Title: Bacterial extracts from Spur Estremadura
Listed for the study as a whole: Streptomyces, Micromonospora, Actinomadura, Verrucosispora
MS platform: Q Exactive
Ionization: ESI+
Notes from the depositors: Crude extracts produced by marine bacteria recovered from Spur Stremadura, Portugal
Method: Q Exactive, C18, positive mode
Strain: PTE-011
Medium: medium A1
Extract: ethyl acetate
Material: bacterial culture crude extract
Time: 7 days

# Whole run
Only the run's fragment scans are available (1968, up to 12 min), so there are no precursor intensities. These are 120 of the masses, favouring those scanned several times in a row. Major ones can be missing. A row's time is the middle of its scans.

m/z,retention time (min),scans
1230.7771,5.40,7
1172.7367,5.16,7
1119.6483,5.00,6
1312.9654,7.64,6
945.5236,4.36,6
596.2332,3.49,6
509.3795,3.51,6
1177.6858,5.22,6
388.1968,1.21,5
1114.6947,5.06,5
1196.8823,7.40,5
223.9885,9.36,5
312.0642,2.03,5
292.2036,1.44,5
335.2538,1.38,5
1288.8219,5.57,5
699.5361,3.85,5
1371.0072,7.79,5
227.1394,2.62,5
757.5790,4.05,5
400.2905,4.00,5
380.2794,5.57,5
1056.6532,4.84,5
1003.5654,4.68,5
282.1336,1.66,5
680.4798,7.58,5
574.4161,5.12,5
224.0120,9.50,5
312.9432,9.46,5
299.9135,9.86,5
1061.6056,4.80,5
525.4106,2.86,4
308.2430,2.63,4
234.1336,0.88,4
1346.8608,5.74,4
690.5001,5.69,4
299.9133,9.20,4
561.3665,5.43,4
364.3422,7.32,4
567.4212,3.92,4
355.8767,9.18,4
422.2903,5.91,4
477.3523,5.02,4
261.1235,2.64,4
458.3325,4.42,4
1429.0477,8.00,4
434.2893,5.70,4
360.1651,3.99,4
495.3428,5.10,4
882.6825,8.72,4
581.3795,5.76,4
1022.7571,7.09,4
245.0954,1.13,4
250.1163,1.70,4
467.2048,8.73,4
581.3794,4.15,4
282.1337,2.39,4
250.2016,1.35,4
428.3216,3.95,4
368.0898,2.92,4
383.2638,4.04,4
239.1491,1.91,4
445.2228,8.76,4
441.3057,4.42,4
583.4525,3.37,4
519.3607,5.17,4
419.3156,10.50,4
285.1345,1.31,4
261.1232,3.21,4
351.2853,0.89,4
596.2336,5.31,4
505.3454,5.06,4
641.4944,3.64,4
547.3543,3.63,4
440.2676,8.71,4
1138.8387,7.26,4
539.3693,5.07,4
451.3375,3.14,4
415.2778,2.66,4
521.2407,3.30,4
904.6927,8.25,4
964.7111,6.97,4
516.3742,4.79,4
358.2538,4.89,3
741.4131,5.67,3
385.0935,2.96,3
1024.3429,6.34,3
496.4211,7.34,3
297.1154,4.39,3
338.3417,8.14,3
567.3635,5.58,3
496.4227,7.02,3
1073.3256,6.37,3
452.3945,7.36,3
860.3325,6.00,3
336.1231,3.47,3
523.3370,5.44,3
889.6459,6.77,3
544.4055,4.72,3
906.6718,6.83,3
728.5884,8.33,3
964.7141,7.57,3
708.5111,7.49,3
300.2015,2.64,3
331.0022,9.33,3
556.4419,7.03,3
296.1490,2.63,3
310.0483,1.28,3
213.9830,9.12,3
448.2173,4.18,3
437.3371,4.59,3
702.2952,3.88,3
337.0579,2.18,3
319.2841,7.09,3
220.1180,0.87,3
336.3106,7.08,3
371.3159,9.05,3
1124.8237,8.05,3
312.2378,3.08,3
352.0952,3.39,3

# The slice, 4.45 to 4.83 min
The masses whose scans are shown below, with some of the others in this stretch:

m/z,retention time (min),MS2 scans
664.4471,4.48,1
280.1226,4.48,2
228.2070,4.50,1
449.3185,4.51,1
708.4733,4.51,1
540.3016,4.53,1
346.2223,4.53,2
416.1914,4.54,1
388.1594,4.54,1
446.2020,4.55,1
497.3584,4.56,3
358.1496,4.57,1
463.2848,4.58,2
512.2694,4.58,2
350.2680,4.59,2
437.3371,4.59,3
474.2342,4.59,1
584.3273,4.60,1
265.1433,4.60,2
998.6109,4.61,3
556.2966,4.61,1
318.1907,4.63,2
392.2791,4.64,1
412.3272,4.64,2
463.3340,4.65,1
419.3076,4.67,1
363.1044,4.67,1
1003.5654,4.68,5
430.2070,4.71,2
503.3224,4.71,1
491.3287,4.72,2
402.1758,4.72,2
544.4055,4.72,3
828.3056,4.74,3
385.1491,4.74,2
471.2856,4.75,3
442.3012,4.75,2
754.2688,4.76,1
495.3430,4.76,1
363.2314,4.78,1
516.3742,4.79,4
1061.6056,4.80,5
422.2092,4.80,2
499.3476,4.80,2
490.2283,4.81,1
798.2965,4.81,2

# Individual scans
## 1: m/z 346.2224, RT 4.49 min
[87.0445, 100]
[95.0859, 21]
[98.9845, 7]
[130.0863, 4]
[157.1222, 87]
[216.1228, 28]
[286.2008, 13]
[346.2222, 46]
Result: C17H32NO6+; most likely C17H31NO6 as [M+H]+. No structure assigned.
Peaks: 87.0445: C4H7O2+; 95.0859: C7H11+; 130.0863: C6H12NO2+; 157.1222: C9H17O2+; 216.1228: C10H18NO4+; 286.2008: C15H28NO4+ (loss of C2H4O2); 346.2222: C17H32NO6+ (precursor)

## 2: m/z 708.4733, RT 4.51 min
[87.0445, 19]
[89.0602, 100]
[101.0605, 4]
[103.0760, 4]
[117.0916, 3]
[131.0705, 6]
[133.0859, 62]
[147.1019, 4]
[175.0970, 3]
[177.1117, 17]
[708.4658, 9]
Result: C32H70NO15+; most likely C32H66O15 as [M+NH4]+. No structure assigned. Class: Organooxygen compounds.
Peaks: 87.0445: C4H7O2+; 89.0602: C4H9O2+; 103.0760: C5H11O2+; 131.0705: C6H11O3+; 133.0859: C6H13O3+; 177.1117: C8H17O4+

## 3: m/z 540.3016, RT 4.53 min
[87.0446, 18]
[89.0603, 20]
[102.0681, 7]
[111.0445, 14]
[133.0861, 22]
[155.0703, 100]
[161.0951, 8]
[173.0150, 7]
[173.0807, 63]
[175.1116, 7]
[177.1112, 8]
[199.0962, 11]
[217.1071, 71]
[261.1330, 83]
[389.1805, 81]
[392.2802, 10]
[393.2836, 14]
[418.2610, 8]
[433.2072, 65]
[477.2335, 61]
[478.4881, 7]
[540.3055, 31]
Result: Tentative composition C24H46NO12+.
Peaks: 87.0446: C4H7O2+; 89.0603: C4H9O2+; 111.0445: C6H7O2+; 133.0861: C6H13O3+; 155.0703: C8H11O3+; 173.0807: C8H13O4+; 175.1116: C12H15O+; 199.0962: C10H15O4+; 217.1071: C10H17O5+; 261.1330: C12H21O6+; 392.2802: C23H38NO4+; 477.2335: C22H37O11+; 540.3055: C24H46NO12+ (precursor)

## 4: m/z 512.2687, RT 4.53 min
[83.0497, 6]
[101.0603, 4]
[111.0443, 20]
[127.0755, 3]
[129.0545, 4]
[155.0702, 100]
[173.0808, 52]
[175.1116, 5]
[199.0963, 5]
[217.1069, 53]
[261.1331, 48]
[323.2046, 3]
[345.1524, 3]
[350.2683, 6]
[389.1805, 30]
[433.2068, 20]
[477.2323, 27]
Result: Tentative composition C22H42NO12+.
Peaks: 83.0497: C5H7O+; 111.0443: C6H7O2+; 129.0545: C6H9O3+; 155.0702: C8H11O3+; 173.0808: C8H13O4+; 175.1116: C12H15O+; 199.0963: C10H15O4+; 217.1069: C10H17O5+; 261.1331: C12H21O6+; 433.2068: C20H33O10+; 477.2323: C22H37O11+ (loss of H2O + NH3)
Possible structures for C22H38O12 [M+NH4]+ (probability): O=C(CCCCC(=O)OCCOC(=O)CCCCC(=O)OCCOCCO)OCCOCCO (in silico) (0.15); not listed (0.85)

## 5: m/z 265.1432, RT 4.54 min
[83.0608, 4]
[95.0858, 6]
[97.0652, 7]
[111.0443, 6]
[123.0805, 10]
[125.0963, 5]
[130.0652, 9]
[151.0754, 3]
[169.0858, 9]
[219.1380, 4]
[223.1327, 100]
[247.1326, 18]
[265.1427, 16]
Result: Composition C15H21O4+; not identified further.
Peaks: 95.0858: C7H11+; 97.0652: C6H9O+; 111.0443: C6H7O2+; 123.0805: C8H11O+; 125.0963: C8H13O+; 169.0858: C9H13O3+ (loss of C6H8O); 219.1380: C14H19O2+ (loss of CH2O2); 223.1327: C13H19O3+ (loss of C2H2O); 247.1326: C15H19O3+ (loss of H2O); 265.1427: C15H21O4+ (precursor)

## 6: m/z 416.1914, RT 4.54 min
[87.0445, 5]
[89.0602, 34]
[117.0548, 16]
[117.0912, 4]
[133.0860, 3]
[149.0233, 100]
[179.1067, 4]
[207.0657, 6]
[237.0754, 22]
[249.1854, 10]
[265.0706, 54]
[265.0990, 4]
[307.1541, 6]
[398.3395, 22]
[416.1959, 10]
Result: Tentative composition C19H30NO9+. The call may need more than this one scan.
Peaks: 87.0445: C4H7O2+; 89.0602: C4H9O2+; 117.0548: C5H9O3+; 117.0912: C6H13O2+; 149.0233: C8H5O3+; 207.0657: C11H11O4+; 237.0754: C12H13O5+; 249.1854: C16H25O2+; 307.1541: C17H23O5+; 416.1959: C19H30NO9+ (precursor)

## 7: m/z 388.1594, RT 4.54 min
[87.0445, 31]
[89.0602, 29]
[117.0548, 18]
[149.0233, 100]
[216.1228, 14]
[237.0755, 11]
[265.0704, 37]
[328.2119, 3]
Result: C17H26NO9+; most likely C17H22O9 as [M+NH4]+. No structure assigned. Class: Benzene and substituted derivatives.
Peaks: 87.0445: C4H7O2+; 89.0602: C4H9O2+; 117.0548: C5H9O3+; 149.0233: C8H5O3+; 216.1228: C10H18NO4+; 237.0755: C12H13O5+

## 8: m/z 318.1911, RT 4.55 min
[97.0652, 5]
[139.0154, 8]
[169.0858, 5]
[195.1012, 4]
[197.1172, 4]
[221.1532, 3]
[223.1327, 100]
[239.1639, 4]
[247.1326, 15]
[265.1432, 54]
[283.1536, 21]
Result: C15H28NO6+; most likely C15H24O6 as [M+NH4]+. No structure assigned.
Peaks: 97.0652: C6H9O+; 169.0858: C9H13O3+; 197.1172: C11H17O3+; 223.1327: C13H19O3+; 247.1326: C15H19O3+; 265.1432: C15H21O4+ (loss of 2 H2O + NH3); 283.1536: C15H23O5+ (loss of H2O + NH3)

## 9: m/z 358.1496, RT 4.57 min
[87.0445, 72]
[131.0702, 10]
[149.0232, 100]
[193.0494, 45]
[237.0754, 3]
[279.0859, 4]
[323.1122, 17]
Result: C16H24NO8+; most likely C16H20O8 as [M+NH4]+. No structure assigned. Class: Benzene and substituted derivatives.
Peaks: 87.0445: C4H7O2+; 131.0702: C6H11O3+; 149.0232: C8H5O3+; 193.0494: C10H9O4+; 323.1122: C16H19O7+ (loss of H2O + NH3)
Possible structures for C16H20O8 [M+NH4]+ (probability): CC(=O)OCCOCCOC(=O)c1ccccc1C(=O)OCCO (in silico) (0.13); not listed (0.87)

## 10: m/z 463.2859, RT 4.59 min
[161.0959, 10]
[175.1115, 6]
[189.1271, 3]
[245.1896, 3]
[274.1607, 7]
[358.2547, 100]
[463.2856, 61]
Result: Tentative formulas, best first: C27H43O4S+ 0.17.

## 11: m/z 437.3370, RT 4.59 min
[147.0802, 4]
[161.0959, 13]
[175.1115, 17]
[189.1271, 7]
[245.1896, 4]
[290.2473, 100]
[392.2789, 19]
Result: Ion C25H45N2O4+; neutral C25H44N2O4, RDBE 5; structure open.
Peaks: 147.0802: C10H11O+; 161.0959: C11H13O+; 175.1115: C12H15O+; 189.1271: C13H17O+; 245.1896: C17H25O+; 290.2473: C19H32NO+; 392.2789: C23H38NO4+ (loss of C2H7N)

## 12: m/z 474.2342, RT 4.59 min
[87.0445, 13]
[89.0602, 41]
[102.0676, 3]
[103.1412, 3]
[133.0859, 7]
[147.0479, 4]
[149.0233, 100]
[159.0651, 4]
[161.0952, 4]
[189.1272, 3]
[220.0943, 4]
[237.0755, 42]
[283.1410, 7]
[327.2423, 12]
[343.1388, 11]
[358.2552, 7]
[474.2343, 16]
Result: Tentative formulas, best first: C22H36NO10+ 0.71. The first would be C22H32O10 as [M+NH4]+. Assuming C22H36NO10+: fragment formulas: 343.1388 C16H23O8+, 237.0755 C12H13O5+, 159.0651 C7H11O4+, 149.0233 C8H5O3+, 133.0859 C6H13O3+, 89.0602 C4H9O2+, 87.0445 C4H7O2+.

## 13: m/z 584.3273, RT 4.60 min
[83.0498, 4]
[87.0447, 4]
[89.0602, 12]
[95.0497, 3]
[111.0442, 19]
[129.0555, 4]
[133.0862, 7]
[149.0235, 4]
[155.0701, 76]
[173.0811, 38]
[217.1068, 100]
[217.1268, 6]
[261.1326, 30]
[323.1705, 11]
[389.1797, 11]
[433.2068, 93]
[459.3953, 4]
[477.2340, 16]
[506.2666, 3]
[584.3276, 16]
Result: Tentative composition C26H50NO13+.
Peaks: 83.0498: C5H7O+; 87.0447: C4H7O2+; 89.0602: C4H9O2+; 111.0442: C6H7O2+; 129.0555: C6H9O3+; 133.0862: C6H13O3+; 155.0701: C8H11O3+; 173.0811: C8H13O4+; 217.1068: C10H17O5+; 323.1705: C14H27O8+; 584.3276: C26H50NO13+ (precursor)
Possible structures for C26H46O13 [M+NH4]+ (probability): CCOCCOCCOC(=O)CCCCC(=O)OCCOCCOC(=O)CCCCC(=O)OCCOCCO (in silico) (0.12); not listed (0.88)

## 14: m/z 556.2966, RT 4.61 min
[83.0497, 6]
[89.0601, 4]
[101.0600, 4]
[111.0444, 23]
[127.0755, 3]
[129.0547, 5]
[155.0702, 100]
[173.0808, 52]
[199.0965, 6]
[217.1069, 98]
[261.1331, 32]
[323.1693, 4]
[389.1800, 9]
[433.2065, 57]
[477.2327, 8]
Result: C24H46NO13+; most likely C24H42O13 as [M+NH4]+. No structure assigned. Class: Carboxylic acids and derivatives.
Peaks: 83.0497: C5H7O+; 111.0444: C6H7O2+; 129.0547: C6H9O3+; 155.0702: C8H11O3+; 173.0808: C8H13O4+; 199.0965: C10H15O4+; 217.1069: C10H17O5+; 261.1331: C12H21O6+; 477.2327: C22H37O11+
Possible structures for C24H42O13 [M+NH4]+ (probability): O=C(CCCCC(=O)OCCOCCOC(=O)CCCCC(=O)OCCOCCO)OCCOCCO (in silico) (0.18); not listed (0.82)

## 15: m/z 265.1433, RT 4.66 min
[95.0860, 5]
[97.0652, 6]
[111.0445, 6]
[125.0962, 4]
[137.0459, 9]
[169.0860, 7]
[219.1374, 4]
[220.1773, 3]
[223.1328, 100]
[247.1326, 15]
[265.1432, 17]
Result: Elutes with scan 8, and together they fit one molecule, C15H24O6, as [M+NH4]+ there and [M+H-2H2O]+ here. So this ion is probably C15H21O4+.
Peaks: 95.0860: C7H11+; 97.0652: C6H9O+; 111.0445: C6H7O2+; 169.0860: C9H13O3+ (loss of C6H8O); 223.1328: C13H19O3+ (loss of C2H2O); 247.1326: C15H19O3+ (loss of H2O); 265.1432: C15H21O4+ (precursor)

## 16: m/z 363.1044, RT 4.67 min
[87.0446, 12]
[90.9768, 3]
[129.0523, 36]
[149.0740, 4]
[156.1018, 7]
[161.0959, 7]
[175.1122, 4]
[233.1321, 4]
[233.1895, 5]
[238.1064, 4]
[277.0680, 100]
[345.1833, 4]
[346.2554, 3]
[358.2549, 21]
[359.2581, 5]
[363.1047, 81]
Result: C16H20NaO8+; most likely C16H20O8 as [M+Na]+. No structure assigned. Class: Benzene and substituted derivatives.
Peaks: 87.0446: C4H7O2+; 129.0523: C4H10NaO3+; 161.0959: C11H13O+; 277.0680: C12H14NaO6+ (loss of C4H6O2); 363.1047: C16H20NaO8+ (precursor)
Possible structures for C16H20O8 [M+Na]+ (probability): CC(=O)OCCOC(=O)c1ccccc1C(=O)OCCOCCO (in silico) (0.05); O=C(O)CCCOC(=O)c1ccccc1C(=O)OCCOCCO (in silico) (0.05); not listed (0.90)

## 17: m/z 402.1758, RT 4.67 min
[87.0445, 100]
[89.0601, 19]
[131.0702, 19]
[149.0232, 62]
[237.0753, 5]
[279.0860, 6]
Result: C18H28NO9+; most likely C18H24O9 as [M+NH4]+. No structure assigned. Class: Benzene and substituted derivatives.
Peaks: 87.0445: C4H7O2+; 89.0601: C4H9O2+; 131.0702: C6H11O3+; 149.0232: C8H5O3+; 237.0753: C12H13O5+
Possible structures for C18H24O9 [M+NH4]+ (probability): CC(=O)OCCOCCOC(=O)c1ccccc1C(=O)OCCOCCO (in silico) (0.20); not listed (0.80)

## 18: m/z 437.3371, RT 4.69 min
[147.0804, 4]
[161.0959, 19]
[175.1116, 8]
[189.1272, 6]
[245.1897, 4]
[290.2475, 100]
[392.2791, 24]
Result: Ion C25H45N2O4+; neutral C25H44N2O4, RDBE 5; structure open.
Peaks: 161.0959: C11H13O+; 175.1116: C12H15O+; 189.1272: C13H17O+; 245.1897: C17H25O+; 290.2475: C19H32NO+; 392.2791: C23H38NO4+ (loss of C2H7N)

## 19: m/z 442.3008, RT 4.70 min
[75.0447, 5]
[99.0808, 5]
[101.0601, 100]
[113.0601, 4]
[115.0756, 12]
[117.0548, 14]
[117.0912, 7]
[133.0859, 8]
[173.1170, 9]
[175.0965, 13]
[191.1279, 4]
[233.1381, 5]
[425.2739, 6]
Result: C20H44NO9+; most likely C20H40O9 as [M+NH4]+. No structure assigned.
Peaks: 75.0447: C3H7O2+; 99.0808: C6H11O+; 101.0601: C5H9O2+; 115.0756: C6H11O2+; 117.0548: C5H9O3+; 117.0912: C6H13O2+; 133.0859: C6H13O3+; 173.1170: C9H17O3+; 175.0965: C8H15O4+; 233.1381: C11H21O5+; 425.2739: C20H41O9+ (loss of NH3)

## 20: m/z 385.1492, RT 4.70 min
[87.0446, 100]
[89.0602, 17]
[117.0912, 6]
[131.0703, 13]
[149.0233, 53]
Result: Comes out with scan 17, and together they fit one molecule, C18H24O9, as [M+NH4]+ there and [M+H]+ here. That would make the ion C18H25O9+.
Peaks: 87.0446: C4H7O2+; 89.0602: C4H9O2+; 117.0912: C6H13O2+; 131.0703: C6H11O3+; 149.0233: C8H5O3+
Possible structures for C18H24O9 [M+H]+ (probability): CC(=O)OCCOCCOCCOCCOC(=O)c1ccccc1C(=O)O (in silico) (0.08); CC(=O)OCCOCCOC(=O)c1ccccc1C(=O)OCCOCCO (in silico) (0.08); not listed (0.84)

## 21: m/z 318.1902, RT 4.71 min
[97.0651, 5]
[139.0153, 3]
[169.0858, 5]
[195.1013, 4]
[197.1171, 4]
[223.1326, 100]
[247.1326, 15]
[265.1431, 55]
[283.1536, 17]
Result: C15H28NO6+; most likely C15H24O6 as [M+NH4]+. No structure assigned.
Peaks: 97.0651: C6H9O+; 169.0858: C9H13O3+; 223.1326: C13H19O3+; 247.1326: C15H19O3+; 265.1431: C15H21O4+ (loss of 2 H2O + NH3); 283.1536: C15H23O5+ (loss of H2O + NH3)

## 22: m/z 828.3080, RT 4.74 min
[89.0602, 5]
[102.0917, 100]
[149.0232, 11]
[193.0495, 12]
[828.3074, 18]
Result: Small ions: 102.0917 C5H12NO+, 89.0602 C4H9O2+.

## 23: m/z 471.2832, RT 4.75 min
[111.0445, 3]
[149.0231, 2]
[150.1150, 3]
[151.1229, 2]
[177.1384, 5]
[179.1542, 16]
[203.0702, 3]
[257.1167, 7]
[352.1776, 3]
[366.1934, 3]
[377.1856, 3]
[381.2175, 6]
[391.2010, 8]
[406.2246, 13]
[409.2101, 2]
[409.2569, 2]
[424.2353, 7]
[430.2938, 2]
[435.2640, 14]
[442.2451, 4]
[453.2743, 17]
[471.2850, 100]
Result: C27H39N2O5+; most likely C27H38N2O5 as [M+H]+. No structure assigned.
Peaks: 111.0445: C6H7O2+; 149.0231: C8H5O3+; 150.1150: C9H14N2+•; 151.1229: C9H15N2+; 177.1384: C11H17N2+; 179.1542: C11H19N2+; 203.0702: C12H11O3+; 352.1776: C21H24N2O3+•; 366.1934: C22H26N2O3+•; 381.2175: C23H29N2O3+ (loss of C4H10O2); 391.2010: C24H27N2O3+; 406.2246: C25H30N2O3+•; 424.2353: C25H32N2O4+•; 435.2640: C27H35N2O3+ (loss of 2 H2O); 453.2743: C27H37N2O4+ (loss of H2O); 471.2850: C27H39N2O5+ (precursor)

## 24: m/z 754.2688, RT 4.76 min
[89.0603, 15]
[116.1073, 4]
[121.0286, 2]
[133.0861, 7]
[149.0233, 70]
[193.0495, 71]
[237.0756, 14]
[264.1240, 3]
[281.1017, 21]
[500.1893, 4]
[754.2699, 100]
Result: Tentative formulas, best first: C36H45NNaO15+ 0.47. Small ions: 133.0861 C6H13O3+, 116.1073 C6H14NO+, 89.0603 C4H9O2+. Often a marker: 89.0603 (polyethylene glycol unit); isomers are possible.

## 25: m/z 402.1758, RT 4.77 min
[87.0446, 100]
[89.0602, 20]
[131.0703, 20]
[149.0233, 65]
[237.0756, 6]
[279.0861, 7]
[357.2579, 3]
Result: C18H28NO9+; most likely C18H24O9 as [M+NH4]+. No structure assigned. Class: Benzene and substituted derivatives.
Peaks: 87.0446: C4H7O2+; 89.0602: C4H9O2+; 131.0703: C6H11O3+; 149.0233: C8H5O3+; 237.0756: C12H13O5+
Possible structures for C18H24O9 [M+NH4]+ (probability): CC(=O)OCCOCCOC(=O)c1ccccc1C(=O)OCCOCCO (in silico) (0.20); not listed (0.80)

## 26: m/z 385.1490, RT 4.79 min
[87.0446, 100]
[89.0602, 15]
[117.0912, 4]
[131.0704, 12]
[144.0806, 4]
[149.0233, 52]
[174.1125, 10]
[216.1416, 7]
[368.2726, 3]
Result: Appears at about the same time as scan 17, and together they fit one molecule, C18H24O9, as [M+NH4]+ there and [M+H]+ here. The ion is then C18H25O9+.
Peaks: 87.0446: C4H7O2+; 89.0602: C4H9O2+; 131.0704: C6H11O3+; 149.0233: C8H5O3+
Possible structures for C18H24O9 [M+H]+ (probability): CC(=O)OCCOCCOCCOCCOC(=O)c1ccccc1C(=O)O (in silico) (0.08); CC(=O)OCCOCCOC(=O)c1ccccc1C(=O)OCCOCCO (in silico) (0.08); not listed (0.84)

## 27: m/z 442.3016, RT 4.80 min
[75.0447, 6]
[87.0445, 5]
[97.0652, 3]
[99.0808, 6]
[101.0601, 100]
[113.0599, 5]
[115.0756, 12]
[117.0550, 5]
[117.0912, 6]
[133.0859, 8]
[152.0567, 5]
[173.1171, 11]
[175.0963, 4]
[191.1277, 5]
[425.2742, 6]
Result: C20H44NO9+; most likely C20H40O9 as [M+NH4]+. No structure assigned.
Peaks: 75.0447: C3H7O2+; 87.0445: C4H7O2+; 99.0808: C6H11O+; 101.0601: C5H9O2+; 113.0599: C6H9O2+; 115.0756: C6H11O2+; 117.0550: C5H9O3+; 117.0912: C6H13O2+; 133.0859: C6H13O3+; 152.0567: C4H10NO5+; 173.1171: C9H17O3+; 191.1277: C9H19O4+; 425.2742: C20H41O9+ (loss of NH3)

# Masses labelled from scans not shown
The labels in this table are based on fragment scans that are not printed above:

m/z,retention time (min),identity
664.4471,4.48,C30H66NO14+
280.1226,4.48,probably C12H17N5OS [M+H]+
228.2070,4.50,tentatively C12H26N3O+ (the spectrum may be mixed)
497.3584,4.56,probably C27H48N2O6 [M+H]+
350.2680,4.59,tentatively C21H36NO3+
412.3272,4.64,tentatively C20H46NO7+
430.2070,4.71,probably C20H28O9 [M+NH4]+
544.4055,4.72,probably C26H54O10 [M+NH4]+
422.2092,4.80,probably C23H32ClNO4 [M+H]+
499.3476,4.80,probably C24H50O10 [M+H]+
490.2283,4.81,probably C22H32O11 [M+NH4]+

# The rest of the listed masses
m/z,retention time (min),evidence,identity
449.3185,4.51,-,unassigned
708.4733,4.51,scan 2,probably C32H66O15 [M+NH4]+
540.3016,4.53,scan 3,tentatively C24H46NO12+
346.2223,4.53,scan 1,probably C17H31NO6 [M+H]+
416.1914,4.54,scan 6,tentatively C19H30NO9+
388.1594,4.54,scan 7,probably C17H22O9 [M+NH4]+
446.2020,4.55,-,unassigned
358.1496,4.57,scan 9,probably C16H20O8 [M+NH4]+
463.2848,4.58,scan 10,unassigned
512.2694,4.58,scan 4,tentatively C22H42NO12+
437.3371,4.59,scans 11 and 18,C25H45N2O4+
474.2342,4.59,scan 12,unassigned
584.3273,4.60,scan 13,tentatively C26H50NO13+
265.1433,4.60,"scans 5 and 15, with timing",probably [M+H-2H2O]+ of the molecule that gives 318.1907 (C15H24O6)
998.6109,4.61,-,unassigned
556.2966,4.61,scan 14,probably C24H42O13 [M+NH4]+
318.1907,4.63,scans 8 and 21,probably C15H24O6 [M+NH4]+
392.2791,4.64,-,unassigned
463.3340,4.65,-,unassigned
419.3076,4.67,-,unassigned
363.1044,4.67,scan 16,probably C16H20O8 [M+Na]+
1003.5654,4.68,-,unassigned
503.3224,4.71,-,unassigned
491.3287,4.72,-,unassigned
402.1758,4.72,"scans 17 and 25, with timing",probably [M+NH4]+ of the molecule that gives 385.1491 (C18H24O9)
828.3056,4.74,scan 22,unassigned
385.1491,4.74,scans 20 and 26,probably C18H24O9 [M+H]+
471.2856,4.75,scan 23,probably C27H38N2O5 [M+H]+
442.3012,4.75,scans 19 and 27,probably C20H40O9 [M+NH4]+
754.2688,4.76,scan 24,unassigned
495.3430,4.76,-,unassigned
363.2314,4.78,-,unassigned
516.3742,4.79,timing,probably [M+NH4]+ of the molecule that gives 499.3476 (C24H50O10)
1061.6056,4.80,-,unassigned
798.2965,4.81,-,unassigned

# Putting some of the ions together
- At 4.63 min, 2 masses probably come from one molecule, C15H24O6: 318.1907 [M+NH4]+ and 265.1433 [M+H-2H2O]+.
- At 4.74 min, 2 masses probably come from one molecule, C18H24O9: 385.1491 [M+H]+ and 402.1758 [M+NH4]+.
- At 4.80 min, 2 masses probably come from one molecule, C24H50O10: 499.3476 [M+H]+ and 516.3742 [M+NH4]+.